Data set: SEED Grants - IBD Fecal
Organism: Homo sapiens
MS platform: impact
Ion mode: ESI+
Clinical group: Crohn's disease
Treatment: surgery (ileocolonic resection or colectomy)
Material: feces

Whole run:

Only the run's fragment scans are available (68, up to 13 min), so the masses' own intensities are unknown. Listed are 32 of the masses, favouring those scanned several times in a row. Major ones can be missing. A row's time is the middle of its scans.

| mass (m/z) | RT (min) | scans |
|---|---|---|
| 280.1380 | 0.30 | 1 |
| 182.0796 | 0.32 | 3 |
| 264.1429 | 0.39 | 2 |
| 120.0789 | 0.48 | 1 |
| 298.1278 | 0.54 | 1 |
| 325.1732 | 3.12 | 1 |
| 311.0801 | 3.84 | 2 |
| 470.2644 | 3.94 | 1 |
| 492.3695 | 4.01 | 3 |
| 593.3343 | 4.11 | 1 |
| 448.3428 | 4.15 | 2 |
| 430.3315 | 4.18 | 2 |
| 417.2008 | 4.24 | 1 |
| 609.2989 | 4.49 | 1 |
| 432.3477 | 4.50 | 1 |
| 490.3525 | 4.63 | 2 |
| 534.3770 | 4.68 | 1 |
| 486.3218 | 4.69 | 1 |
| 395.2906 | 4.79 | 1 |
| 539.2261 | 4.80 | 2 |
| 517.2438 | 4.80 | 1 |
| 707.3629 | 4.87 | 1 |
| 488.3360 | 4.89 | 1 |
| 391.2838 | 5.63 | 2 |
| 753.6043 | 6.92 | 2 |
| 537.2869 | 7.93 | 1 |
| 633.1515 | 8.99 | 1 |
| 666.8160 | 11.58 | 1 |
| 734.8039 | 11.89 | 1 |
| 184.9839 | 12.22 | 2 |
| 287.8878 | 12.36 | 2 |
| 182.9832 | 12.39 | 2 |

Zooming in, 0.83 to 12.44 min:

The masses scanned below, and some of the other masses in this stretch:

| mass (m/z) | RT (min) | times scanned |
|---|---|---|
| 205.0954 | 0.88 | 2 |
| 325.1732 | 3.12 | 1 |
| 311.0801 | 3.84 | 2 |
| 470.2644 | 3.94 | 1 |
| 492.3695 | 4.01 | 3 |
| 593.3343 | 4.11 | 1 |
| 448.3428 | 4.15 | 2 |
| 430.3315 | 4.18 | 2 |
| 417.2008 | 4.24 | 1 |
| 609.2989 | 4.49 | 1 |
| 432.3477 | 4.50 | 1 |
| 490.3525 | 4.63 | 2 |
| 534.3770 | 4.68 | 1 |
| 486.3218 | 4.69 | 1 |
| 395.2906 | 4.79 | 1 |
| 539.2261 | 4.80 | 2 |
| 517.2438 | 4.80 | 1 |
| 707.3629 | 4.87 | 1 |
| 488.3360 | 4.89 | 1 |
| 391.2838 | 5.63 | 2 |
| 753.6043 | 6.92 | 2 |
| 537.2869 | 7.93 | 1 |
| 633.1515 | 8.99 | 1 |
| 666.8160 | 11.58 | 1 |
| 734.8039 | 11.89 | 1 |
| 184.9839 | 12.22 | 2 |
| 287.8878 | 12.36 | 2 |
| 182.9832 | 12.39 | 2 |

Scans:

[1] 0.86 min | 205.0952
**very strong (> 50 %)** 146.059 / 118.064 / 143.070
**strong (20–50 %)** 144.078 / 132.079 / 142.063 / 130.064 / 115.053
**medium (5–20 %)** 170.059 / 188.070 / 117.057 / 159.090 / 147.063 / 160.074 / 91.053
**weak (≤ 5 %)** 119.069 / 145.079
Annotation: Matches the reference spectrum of Tryptophan. Formula C11H12N2O2, ion [M+H]+, structure NC(Cc1c[nH]c2ccccc12)C(=O)O.
Peak formulas, by exact mass:
188.070: C11H10NO2+ (loss of NH3)
170.059: C11H8NO+ (loss of H2O + NH3)
146.059: C9H8NO+ (loss of C2H5NO)
130.064: C9H8N+ indolylmethyl (quinolinium)
118.064: C8H8N+ (*c1c[nH]c2ccccc12)
115.053: C9H7+ (loss of C2H6N2O2)
91.053: C7H7+

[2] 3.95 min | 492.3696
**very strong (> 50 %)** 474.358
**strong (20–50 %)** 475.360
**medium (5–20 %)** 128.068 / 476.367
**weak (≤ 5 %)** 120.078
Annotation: Likely formula C29H49NO5 ([M+H]+, ion C29H50NO5+).
Peak formulas, by exact mass:
474.358: C29H48NO4+ (loss of H2O)

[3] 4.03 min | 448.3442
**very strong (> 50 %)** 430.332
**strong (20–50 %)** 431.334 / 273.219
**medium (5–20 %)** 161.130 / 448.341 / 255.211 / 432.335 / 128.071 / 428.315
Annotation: The ion is C27H46NO4+. Class: Steroids and steroid derivatives.
Peak formulas, by exact mass:
448.341: C27H46NO4+ precursor
430.332: C27H44NO3+ (loss of H2O)
273.219: C19H29O+
255.211: C19H27+
128.071: C6H10NO2+

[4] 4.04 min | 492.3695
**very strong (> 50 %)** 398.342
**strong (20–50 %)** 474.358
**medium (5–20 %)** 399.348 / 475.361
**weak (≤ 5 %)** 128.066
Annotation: Best ion formula, uncertain: C29H50NO5+.
Peak formulas, by exact mass:
474.358: C29H48NO4+ (loss of H2O)
398.342: C27H44NO+ (loss of C2H6O4)

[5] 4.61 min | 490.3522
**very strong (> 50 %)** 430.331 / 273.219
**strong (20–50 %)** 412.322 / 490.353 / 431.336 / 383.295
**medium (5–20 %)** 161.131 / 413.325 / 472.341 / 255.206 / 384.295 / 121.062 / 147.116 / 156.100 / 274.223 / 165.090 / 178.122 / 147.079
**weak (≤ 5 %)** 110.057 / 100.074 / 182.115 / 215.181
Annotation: Likely formula C29H47NO5 ([M+H]+, ion C29H48NO5+).
Peak formulas, by exact mass:
490.353: C29H48NO5+ precursor
472.341: C29H46NO4+ (loss of H2O)
430.331: C27H44NO3+ (loss of C2H4O2)
412.322: C27H42NO2+ (loss of C2H6O3)
383.295: C26H39O2+
273.219: C19H29O+
178.122: C11H16NO+
165.090: C10H13O2+
156.100: C8H14NO2+
147.116: C11H15+
100.074: C5H10NO+
Ranked candidates for C29H47NO5 [M+H]+:
CC(=O)OC1CC(CO)CNC12OC1CC3C4CCC5CC(O)CCC5(C)C4CCC3(C)C1C2C (in silico) (15%)
CC(=O)OC1CCC2(C)C(CCC3C2CCC2(C)C3CC3OC4(NCC(CO)CC4O)C(C)C32)C1 (in silico) (3%)
other (82%)

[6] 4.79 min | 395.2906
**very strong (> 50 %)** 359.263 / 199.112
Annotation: The ion is C22H39N2O4+. This scan alone may not settle the call. Some main peaks are unassigned, so the spectrum may be mixed.

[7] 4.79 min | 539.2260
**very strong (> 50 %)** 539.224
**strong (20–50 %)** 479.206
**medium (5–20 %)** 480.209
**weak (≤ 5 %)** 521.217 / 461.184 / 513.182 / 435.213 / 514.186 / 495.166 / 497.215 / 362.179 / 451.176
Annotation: Likely formula C28H36O9 ([M+Na]+, ion C28H36NaO9+).
Peak formulas, by exact mass:
539.224: C28H36NaO9+ precursor
521.217: C28H34NaO8+ (loss of H2O)
451.176: C26H27O7+

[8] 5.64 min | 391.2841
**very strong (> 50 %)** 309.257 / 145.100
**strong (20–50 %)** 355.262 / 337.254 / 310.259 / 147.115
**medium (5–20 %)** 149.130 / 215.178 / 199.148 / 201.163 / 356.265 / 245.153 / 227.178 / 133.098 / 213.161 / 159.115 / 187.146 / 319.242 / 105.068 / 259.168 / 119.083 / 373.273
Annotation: Neutral formula C24H38O4 ([M+H]+); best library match 12-Ketolithocholic acid, SMILES CC(CCC(=O)O)C1CCC2C3CCC4CC(O)CCC4(C)C3CC(=O)C12C. A positional isomer or stereoisomer could give the same spectrum.
Peak formulas, by exact mass:
373.273: C24H37O3+ (loss of H2O)
355.262: C24H35O2+ (loss of 2 H2O)
337.254: C24H33O+ (loss of 3 H2O)
319.242: C24H31+
309.257: C23H33+
259.168: C17H23O2+
245.153: C16H21O2+
227.178: C17H23+
215.178: C16H23+
201.163: C15H21+
199.148: C15H19+
145.100: C11H13+

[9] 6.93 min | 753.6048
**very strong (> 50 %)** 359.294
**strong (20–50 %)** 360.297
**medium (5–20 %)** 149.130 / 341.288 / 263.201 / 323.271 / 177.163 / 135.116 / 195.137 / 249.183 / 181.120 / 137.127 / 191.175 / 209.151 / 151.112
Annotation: The ion is C48H81O6+.
Peak formulas, by exact mass:
359.294: C24H39O2+
323.271: C24H35+
263.201: C17H27O2+
249.183: C16H25O2+
195.137: C12H19O2+
177.163: C13H21+
151.112: C10H15O+
135.116: C10H15+

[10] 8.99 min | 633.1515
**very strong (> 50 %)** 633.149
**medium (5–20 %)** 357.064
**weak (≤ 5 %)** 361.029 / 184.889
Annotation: Likely siloxane background ion. This scan alone may not settle the call.

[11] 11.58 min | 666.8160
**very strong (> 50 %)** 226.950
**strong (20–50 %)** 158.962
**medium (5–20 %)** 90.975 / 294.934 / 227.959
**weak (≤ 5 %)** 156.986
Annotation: Likely inorganic or metal-containing ion.

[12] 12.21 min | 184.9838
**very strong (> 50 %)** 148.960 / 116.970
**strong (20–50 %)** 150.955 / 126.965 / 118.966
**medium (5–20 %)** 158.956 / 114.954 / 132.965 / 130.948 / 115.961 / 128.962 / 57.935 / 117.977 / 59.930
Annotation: Likely inorganic or metal-containing ion.

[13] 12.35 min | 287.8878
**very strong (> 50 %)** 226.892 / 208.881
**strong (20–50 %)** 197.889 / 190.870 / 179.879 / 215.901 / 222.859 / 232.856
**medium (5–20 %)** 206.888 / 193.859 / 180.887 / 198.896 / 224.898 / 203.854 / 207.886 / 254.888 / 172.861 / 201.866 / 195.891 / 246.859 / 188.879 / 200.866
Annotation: Likely inorganic or metal-containing ion.

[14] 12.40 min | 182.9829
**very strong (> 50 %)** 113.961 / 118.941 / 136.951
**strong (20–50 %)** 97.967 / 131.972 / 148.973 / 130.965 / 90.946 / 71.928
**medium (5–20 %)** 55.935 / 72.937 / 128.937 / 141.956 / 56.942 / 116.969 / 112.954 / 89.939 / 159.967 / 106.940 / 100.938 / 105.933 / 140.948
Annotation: Likely inorganic or metal-containing ion.

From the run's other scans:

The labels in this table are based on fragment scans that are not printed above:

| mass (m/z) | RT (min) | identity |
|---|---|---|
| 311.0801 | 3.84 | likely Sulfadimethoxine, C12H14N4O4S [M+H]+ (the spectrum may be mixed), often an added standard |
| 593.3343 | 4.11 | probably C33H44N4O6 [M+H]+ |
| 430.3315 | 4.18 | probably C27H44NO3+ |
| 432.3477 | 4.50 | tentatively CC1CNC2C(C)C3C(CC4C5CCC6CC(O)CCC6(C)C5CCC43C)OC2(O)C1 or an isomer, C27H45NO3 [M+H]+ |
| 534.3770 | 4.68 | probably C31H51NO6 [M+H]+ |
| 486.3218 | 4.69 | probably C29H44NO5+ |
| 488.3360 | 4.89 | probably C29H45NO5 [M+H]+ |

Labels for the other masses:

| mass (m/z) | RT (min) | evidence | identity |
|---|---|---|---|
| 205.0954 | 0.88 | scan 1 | putatively Tryptophan, C11H12N2O2 [M+H]+ |
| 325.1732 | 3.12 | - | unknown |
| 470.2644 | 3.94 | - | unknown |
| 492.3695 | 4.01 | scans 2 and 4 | probably C29H49NO5 [M+H]+ |
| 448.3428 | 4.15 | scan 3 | C27H46NO4+ |
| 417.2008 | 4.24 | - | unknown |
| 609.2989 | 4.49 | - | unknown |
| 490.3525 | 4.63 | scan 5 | probably C29H47NO5 [M+H]+ |
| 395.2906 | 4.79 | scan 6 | probably C22H39N2O4+ (the spectrum may be mixed) |
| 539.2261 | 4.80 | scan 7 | probably C28H36O9 [M+Na]+ |
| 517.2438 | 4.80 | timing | probably [M+H]+ of the molecule that gives 539.2261 (C28H36O9) |
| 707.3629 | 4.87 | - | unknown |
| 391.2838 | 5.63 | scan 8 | putatively 12-Ketolithocholic acid, C24H38O4 [M+H]+ |
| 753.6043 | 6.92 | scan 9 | C48H81O6+ |
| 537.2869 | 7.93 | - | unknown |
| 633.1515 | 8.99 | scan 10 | probably a siloxane background ion |
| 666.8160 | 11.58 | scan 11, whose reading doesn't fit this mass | unknown |
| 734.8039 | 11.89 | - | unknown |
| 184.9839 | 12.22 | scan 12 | probably an inorganic or metal-containing ion |
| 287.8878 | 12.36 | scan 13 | probably an inorganic or metal-containing ion |
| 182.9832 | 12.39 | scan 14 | probably an inorganic or metal-containing ion |

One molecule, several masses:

- At 4.80 min, 2 masses probably come from one molecule, C28H36O9: 539.2261 [M+Na]+ and 517.2438 [M+H]+.